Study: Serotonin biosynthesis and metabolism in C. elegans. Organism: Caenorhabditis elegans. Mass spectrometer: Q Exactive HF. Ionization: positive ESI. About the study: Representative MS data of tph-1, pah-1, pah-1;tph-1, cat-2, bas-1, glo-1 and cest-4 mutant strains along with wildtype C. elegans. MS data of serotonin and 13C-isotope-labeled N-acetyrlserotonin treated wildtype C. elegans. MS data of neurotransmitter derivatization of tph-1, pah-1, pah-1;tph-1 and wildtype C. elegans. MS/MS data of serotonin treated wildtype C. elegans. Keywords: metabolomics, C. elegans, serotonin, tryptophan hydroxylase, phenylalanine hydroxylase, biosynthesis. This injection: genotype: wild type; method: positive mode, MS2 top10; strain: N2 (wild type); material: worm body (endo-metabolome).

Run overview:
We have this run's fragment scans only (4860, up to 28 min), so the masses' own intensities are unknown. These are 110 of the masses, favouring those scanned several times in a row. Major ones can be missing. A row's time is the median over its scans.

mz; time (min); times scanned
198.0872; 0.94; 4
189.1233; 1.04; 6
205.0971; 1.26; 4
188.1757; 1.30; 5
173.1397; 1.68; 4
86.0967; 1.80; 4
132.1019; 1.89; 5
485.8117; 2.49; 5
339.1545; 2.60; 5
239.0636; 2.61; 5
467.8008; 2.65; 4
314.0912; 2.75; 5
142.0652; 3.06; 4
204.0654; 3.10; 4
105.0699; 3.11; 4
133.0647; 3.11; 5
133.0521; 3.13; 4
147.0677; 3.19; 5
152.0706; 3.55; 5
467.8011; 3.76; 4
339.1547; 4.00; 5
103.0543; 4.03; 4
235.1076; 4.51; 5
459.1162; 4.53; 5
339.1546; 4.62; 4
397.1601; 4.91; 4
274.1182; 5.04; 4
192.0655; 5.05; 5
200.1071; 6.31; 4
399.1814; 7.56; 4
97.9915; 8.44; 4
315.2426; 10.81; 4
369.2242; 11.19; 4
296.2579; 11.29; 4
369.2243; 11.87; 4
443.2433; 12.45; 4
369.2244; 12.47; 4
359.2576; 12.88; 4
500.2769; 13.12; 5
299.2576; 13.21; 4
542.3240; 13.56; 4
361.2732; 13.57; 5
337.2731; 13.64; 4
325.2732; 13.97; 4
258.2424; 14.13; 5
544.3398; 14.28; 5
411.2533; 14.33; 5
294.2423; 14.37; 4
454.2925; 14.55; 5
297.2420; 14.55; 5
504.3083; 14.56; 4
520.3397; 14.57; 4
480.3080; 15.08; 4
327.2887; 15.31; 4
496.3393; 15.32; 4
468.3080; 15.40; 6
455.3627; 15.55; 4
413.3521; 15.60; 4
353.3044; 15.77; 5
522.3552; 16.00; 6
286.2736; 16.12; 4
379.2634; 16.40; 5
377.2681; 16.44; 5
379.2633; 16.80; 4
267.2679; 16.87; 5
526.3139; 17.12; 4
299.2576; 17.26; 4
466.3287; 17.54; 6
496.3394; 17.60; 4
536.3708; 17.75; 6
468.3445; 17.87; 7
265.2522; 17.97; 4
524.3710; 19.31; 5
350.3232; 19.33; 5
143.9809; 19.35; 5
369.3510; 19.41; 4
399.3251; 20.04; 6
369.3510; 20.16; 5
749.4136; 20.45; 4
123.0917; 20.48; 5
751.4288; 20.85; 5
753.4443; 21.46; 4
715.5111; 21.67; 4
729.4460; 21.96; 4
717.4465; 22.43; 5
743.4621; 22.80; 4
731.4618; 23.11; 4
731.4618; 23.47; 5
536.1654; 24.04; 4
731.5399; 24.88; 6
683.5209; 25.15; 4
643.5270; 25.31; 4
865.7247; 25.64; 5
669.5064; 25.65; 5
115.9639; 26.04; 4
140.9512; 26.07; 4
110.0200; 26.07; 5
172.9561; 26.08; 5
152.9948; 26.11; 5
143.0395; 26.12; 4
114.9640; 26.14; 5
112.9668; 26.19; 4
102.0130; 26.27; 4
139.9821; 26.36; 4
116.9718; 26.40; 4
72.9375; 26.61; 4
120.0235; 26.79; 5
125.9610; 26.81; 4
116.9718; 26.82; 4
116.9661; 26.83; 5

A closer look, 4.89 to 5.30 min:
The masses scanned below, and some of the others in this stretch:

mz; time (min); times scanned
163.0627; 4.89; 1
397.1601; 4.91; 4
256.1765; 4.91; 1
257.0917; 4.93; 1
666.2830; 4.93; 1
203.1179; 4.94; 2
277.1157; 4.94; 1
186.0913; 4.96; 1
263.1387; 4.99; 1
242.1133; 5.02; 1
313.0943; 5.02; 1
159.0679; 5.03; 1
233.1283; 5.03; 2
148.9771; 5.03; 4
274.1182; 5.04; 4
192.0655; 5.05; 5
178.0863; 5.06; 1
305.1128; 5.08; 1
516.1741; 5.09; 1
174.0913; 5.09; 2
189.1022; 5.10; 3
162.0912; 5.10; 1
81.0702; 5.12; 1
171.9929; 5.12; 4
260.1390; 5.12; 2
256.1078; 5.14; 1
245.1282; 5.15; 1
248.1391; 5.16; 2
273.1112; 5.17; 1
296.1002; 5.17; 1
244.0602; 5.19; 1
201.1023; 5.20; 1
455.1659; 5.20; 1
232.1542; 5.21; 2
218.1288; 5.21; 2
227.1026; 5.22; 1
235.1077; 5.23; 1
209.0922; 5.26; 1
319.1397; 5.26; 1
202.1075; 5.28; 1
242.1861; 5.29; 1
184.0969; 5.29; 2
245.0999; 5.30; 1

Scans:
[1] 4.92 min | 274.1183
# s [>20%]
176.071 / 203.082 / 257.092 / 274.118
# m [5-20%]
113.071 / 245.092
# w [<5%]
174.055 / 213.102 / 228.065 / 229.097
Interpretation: Ion C14H16N3O3+, likely [M+H]+ of C14H15N3O3; structure open. (p = 0.85).
Peak assignments:
113.071 = C5H9N2O+
176.071 = C10H10NO2+ (loss of C4H6N2O)
203.082 = C11H11N2O2+ (loss of C3H5NO)
228.065 = C13H10NO3+ (loss of CH6N2)
229.097 = C13H13N2O2+ (loss of CH3NO)
245.092 = C13H13N2O3+ (loss of CH3N)
257.092 = C14H13N2O3+ (loss of NH3)
274.118 = C14H16N3O3+ precursor

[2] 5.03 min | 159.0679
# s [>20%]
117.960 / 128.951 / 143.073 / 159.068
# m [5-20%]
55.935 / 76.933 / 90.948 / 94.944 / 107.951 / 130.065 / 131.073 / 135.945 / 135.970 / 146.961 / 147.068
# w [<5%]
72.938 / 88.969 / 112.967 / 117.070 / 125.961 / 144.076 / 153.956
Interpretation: Precursor loses CO to 131.073. By mass alone: 130.065 C9H8N+, 117.070 C9H9+. Possible markers: 130.065 (indole methylene). No confident formula. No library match.

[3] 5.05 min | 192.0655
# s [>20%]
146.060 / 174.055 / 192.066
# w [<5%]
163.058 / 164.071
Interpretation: Ion formula C10H10NO3+; adduct and structure open. (p = 1.00).
Peak assignments:
146.060 = C9H8NO+ (loss of CH2O2)
164.071 = C9H10NO2+ (loss of CO)
174.055 = C10H8NO2+ (loss of H2O)
192.066 = C10H10NO3+ precursor

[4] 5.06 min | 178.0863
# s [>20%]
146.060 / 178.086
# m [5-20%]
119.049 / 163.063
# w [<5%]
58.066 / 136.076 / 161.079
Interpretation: Ion formula C10H12NO2+; adduct and structure open. (p = 0.99).
Peak assignments:
119.049 = C8H7O+ (loss of C2H5NO)
146.060 = C9H8NO+ (loss of CH4O)
178.086 = C10H12NO2+ precursor

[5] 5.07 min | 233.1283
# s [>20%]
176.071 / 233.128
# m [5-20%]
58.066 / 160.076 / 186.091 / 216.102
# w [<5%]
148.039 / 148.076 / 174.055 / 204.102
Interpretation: Ion C13H17N2O2+, likely [M+H]+ of C13H16N2O2; structure open. (p = 0.86).
Peak assignments:
58.066 = C3H8N+
148.076 = C9H10NO+ (loss of C4H7NO)
160.076 = C10H10NO+ (loss of C3H7NO)
174.055 = C10H8NO2+ (loss of C3H9N)
176.071 = C10H10NO2+ (loss of C3H7N)
186.091 = C12H12NO+ (loss of CH5NO)
204.102 = C12H14NO2+ (loss of CH3N)
216.102 = C13H14NO2+ (loss of NH3)
233.128 = C13H17N2O2+ precursor

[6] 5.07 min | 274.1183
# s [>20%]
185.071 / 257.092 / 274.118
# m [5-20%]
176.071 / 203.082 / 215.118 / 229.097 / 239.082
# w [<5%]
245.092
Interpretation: Ion formula C14H16N3O3+; adduct and structure open. (p = 0.99).
Peak assignments:
176.071 = C10H10NO2+ (loss of C4H6N2O)
185.071 = C11H9N2O+ (loss of C3H7NO2)
203.082 = C11H11N2O2+ (loss of C3H5NO)
215.118 = C13H15N2O+ (loss of CHNO2)
229.097 = C13H13N2O2+ (loss of CH3NO)
239.082 = C14H11N2O2+ (loss of H2O + NH3)
245.092 = C13H13N2O3+ (loss of CH3N)
257.092 = C14H13N2O3+ (loss of NH3)
274.118 = C14H16N3O3+ precursor

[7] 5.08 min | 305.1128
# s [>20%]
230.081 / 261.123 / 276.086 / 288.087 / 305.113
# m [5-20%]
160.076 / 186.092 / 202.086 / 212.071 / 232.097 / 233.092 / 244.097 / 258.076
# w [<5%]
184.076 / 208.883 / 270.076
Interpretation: Ion C15H17N2O5+, likely [M+H]+ of C15H16N2O5; structure open. (p = 0.94).
Possible structures for C15H16N2O5 [M+H]+ (probability):
O=C(O)CCC1(C(=O)O)NCCc2c1[nH]c1ccc(O)cc21 (in silico), p=14%
COc1ccc2[nH]c3c(c2c1)CCNC3(CC(=O)O)C(=O)O, p=5%
not listed, p=81%
Peak assignments:
160.076 = C10H10NO+
184.076 = C12H10NO+
186.092 = C12H12NO+
202.086 = C12H12NO2+
212.071 = C13H10NO2+ (loss of C2H7NO3)
230.081 = C13H12NO3+ (loss of C2H5NO2)
232.097 = C13H14NO3+ (loss of C2H3NO2)
233.092 = C12H13N2O3+ (loss of C3H4O2)
244.097 = C14H14NO3+ (loss of CH3NO2)
258.076 = C14H12NO4+ (loss of CH5NO)
261.123 = C14H17N2O3+ (loss of CO2)
276.086 = C14H14NO5+ (loss of CH3N)
288.087 = C15H14NO5+ (loss of NH3)
305.113 = C15H17N2O5+ precursor

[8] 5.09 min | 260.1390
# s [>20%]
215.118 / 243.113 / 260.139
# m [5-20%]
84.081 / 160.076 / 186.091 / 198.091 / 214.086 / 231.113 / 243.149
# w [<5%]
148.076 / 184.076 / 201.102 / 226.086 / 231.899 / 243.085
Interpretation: Ion C14H18N3O2+, likely [M+H]+ of C14H17N3O2; structure open. (p = 0.76).
Possible structures for C14H17N3O2 [M+H]+ (probability):
NC(=O)CCC1NCCc2c1[nH]c1ccc(O)cc21 (in silico), p=14%
not listed, p=86%
Peak assignments:
84.081 = C5H10N+
160.076 = C10H10NO+
184.076 = C12H10NO+ (loss of C2H8N2O)
186.091 = C12H12NO+ (loss of C2H6N2O)
198.091 = C13H12NO+ (loss of CH6N2O)
214.086 = C13H12NO2+ (loss of CH6N2)
215.118 = C13H15N2O+ (loss of CH3NO)
231.113 = C13H15N2O2+ (loss of CH3N)
243.113 = C14H15N2O2+ (loss of NH3)
260.139 = C14H18N3O2+ precursor

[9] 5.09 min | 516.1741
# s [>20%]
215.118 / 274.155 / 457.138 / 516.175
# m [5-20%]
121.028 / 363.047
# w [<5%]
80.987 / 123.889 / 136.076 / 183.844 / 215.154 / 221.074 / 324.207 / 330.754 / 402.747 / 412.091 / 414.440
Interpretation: By mass alone: 136.076 C8H10NO+. Tentative formulas, best first: C26H27N3NaO7+ 0.09. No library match.

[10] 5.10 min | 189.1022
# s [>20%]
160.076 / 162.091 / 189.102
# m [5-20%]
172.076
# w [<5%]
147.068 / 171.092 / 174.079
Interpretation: Ion formula C11H13N2O+; adduct and structure open. (p = 1.00).
Peak assignments:
160.076 = C10H10NO+ (loss of CH3N)
162.091 = C10H12NO+ (loss of HCN)
171.092 = C11H11N2+ (loss of H2O)
172.076 = C11H10NO+ (loss of NH3)
189.102 = C11H13N2O+ precursor

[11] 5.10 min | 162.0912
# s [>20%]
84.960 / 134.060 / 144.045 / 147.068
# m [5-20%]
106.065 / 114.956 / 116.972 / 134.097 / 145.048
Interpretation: Ion formula C10H12NO+; adduct and structure open. (p = 0.98).
Peak assignments:
106.065 = C7H8N+ (loss of C3H4O)
134.060 = C8H8NO+ (loss of C2H4)
134.097 = C9H12N+ (loss of CO)
147.068 = C9H9NO+•

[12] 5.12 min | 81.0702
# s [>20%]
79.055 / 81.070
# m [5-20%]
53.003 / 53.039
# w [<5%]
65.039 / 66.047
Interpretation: Ion formula C6H9+; adduct and structure open.

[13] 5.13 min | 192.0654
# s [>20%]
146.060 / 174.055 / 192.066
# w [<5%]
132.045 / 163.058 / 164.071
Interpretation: Ion formula C10H10NO3+; adduct and structure open. (p = 1.00).
Peak assignments:
132.045 = C8H6NO+ (loss of C2H4O2)
146.060 = C9H8NO+ (loss of CH2O2)
164.071 = C9H10NO2+ (loss of CO)
174.055 = C10H8NO2+ (loss of H2O)
192.066 = C10H10NO3+ precursor

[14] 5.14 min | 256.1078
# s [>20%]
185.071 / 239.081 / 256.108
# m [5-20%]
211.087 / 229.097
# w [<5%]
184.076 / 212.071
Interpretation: Ion formula C14H14N3O2+; adduct and structure open. (p = 0.97).
Possible structures for C14H13N3O2 [M+H]+ (probability):
CC1=CC2(Nc3cccc(C)c3O2)C(C#N)=C(N)O1, p=21%
CC1=CC2(Nc3cc(C)ccc3O2)C(C#N)=C(N)O1, p=4%
CC1CC2(C(=O)Nc3ccccc32)C(C#N)=C(N)O1, p=4%
not listed, p=71%
Peak assignments:
184.076 = C12H10NO+ (loss of C2H4N2O)
185.071 = C11H9N2O+ (loss of C3H5NO)
211.087 = C13H11N2O+ (loss of CH3NO)
229.097 = C13H13N2O2+ (loss of HCN)
239.081 = C14H11N2O2+ (loss of NH3)
256.108 = C14H14N3O2+ precursor

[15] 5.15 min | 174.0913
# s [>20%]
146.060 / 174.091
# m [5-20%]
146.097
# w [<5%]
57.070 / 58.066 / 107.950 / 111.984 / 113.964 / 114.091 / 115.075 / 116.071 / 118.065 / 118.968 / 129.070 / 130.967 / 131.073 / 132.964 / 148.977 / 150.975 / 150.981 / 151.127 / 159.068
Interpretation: Ion formula C11H12NO+; adduct and structure open. (p = 0.99).
Peak assignments:
118.065 = C8H8N+ (loss of C3H4O)
146.060 = C9H8NO+ (loss of C2H4)
146.097 = C10H12N+ (loss of CO)
159.068 = C10H9NO+•
174.091 = C11H12NO+ precursor

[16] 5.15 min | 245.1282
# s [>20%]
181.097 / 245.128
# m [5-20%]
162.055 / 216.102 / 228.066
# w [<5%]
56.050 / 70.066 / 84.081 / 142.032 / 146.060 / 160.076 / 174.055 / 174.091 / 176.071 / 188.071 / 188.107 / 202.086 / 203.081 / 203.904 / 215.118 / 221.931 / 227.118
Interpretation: Ion formula C14H17N2O2+; adduct and structure open. (p = 0.94).
Peak assignments:
70.066 = C4H8N+
84.081 = C5H10N+
160.076 = C10H10NO+ (loss of C4H7NO)
162.055 = C9H8NO2+ (loss of C5H9N)
174.055 = C10H8NO2+ (loss of C4H9N)
174.091 = C11H12NO+ (loss of C3H5NO)
176.071 = C10H10NO2+ (loss of C4H7N)
181.097 = C9H13N2O2+ (loss of C5H4)
188.071 = C11H10NO2+ (loss of C3H7N)
202.086 = C12H12NO2+ (loss of C2H5N)
203.081 = C11H11N2O2+ (loss of C3H6)
215.118 = C13H15N2O+ (loss of CH2O)
216.102 = C13H14NO2+ (loss of CH3N)
245.128 = C14H17N2O2+ precursor

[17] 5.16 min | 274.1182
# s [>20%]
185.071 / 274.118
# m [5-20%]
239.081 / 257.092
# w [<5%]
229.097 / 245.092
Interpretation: Ion formula C14H16N3O3+; adduct and structure open. (p = 0.99).
Peak assignments:
185.071 = C11H9N2O+ (loss of C3H7NO2)
229.097 = C13H13N2O2+ (loss of CH3NO)
239.081 = C14H11N2O2+ (loss of H2O + NH3)
257.092 = C14H13N2O3+ (loss of NH3)
274.118 = C14H16N3O3+ precursor

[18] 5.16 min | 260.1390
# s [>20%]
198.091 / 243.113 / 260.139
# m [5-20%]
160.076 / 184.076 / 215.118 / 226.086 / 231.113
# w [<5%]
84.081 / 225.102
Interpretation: Ion C14H18N3O2+, likely [M+H]+ of C14H17N3O2; structure open. (p = 0.77).
Possible structures for C14H17N3O2 [M+H]+ (probability):
NC(=O)CCC1NCCc2c1[nH]c1ccc(O)cc21 (in silico), p=14%
not listed, p=86%
Peak assignments:
160.076 = C10H10NO+
184.076 = C12H10NO+ (loss of C2H8N2O)
198.091 = C13H12NO+ (loss of CH6N2O)
215.118 = C13H15N2O+ (loss of CH3NO)
225.102 = C14H13N2O+ (loss of H2O + NH3)
231.113 = C13H15N2O2+ (loss of CH3N)
243.113 = C14H15N2O2+ (loss of NH3)
260.139 = C14H18N3O2+ precursor

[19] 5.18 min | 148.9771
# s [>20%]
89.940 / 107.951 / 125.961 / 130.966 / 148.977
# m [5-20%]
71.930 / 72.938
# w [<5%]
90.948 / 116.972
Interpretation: Reads as inorganic or metal-containing ion. (p = 0.80)

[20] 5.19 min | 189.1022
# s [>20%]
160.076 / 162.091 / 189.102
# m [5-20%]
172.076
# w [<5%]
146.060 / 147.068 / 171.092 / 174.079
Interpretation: Ion formula C11H13N2O+; adduct and structure open. (p = 1.00).
Peak assignments:
160.076 = C10H10NO+ (loss of CH3N)
162.091 = C10H12NO+ (loss of HCN)
171.092 = C11H11N2+ (loss of H2O)
172.076 = C11H10NO+ (loss of NH3)
174.079 = C10H10N2O+•
189.102 = C11H13N2O+ precursor

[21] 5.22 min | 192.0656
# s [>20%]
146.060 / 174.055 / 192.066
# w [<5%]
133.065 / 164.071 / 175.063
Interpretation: Ion formula C10H10NO3+; adduct and structure open. (p = 1.00).
Peak assignments:
133.065 = C9H9O+ (loss of CHNO2)
146.060 = C9H8NO+ (loss of CH2O2)
164.071 = C9H10NO2+ (loss of CO)
174.055 = C10H8NO2+ (loss of H2O)
192.066 = C10H10NO3+ precursor

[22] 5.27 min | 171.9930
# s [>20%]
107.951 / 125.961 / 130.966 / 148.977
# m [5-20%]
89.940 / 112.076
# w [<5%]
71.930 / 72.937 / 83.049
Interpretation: Reads as inorganic or metal-containing ion. (p = 0.80)

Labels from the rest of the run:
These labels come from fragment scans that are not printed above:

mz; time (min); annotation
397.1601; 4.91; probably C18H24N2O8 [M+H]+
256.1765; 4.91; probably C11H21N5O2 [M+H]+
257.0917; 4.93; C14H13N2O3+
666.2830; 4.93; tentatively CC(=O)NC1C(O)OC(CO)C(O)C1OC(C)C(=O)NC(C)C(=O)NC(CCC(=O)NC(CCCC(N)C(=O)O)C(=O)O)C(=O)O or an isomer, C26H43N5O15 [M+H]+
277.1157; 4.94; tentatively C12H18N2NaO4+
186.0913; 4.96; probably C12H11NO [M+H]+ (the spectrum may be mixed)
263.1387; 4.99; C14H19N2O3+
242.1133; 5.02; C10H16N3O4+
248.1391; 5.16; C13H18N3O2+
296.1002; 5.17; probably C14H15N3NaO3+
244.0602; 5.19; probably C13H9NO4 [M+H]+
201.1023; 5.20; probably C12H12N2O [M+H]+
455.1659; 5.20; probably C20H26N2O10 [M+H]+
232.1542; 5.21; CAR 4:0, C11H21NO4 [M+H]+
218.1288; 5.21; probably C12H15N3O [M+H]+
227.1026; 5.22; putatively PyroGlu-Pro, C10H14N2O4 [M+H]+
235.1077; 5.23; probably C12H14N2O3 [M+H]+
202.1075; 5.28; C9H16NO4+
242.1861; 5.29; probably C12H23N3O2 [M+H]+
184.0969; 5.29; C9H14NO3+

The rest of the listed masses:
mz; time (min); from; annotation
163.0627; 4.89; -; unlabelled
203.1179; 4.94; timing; probably [M+NH4]+ of the molecule that gives 186.0913 (C12H11NO)
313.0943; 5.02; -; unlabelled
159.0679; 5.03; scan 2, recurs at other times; unlabelled (perhaps background, or a peak's tail)
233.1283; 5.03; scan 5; probably C13H16N2O2 [M+H]+
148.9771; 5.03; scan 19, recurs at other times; probably an inorganic or metal-containing ion (perhaps background, or a peak's tail)
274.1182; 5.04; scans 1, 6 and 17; probably C14H15N3O3 [M+H]+
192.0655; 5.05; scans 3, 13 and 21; C10H10NO3+
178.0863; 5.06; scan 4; C10H12NO2+
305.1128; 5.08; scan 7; probably C15H16N2O5 [M+H]+
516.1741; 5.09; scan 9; unlabelled
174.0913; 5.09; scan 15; C11H12NO+
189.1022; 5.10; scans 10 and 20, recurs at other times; C11H13N2O+ (perhaps background, or a peak's tail)
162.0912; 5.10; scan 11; C10H12NO+
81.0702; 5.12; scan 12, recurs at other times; probably C6H9+ (perhaps background, or a peak's tail)
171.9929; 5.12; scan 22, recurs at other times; probably an inorganic or metal-containing ion (perhaps background, or a peak's tail)
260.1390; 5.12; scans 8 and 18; probably C14H17N3O2 [M+H]+
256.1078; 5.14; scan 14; C14H14N3O2+
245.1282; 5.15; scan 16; C14H17N2O2+
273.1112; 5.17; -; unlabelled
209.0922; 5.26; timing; probably [M+H-H2O]+ of the molecule that gives 227.1026 (putatively PyroGlu-Pro)
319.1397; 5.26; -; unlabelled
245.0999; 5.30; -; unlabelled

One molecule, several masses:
- At 4.96 min, 2 masses probably come from one molecule, C12H11NO: 186.0913 [M+H]+ and 203.1179 [M+NH4]+.
- At 5.22 min, 2 masses probably come from one molecule, putatively PyroGlu-Pro (C10H14N2O4): 227.1026 [M+H]+ and 209.0922 [M+H-H2O]+.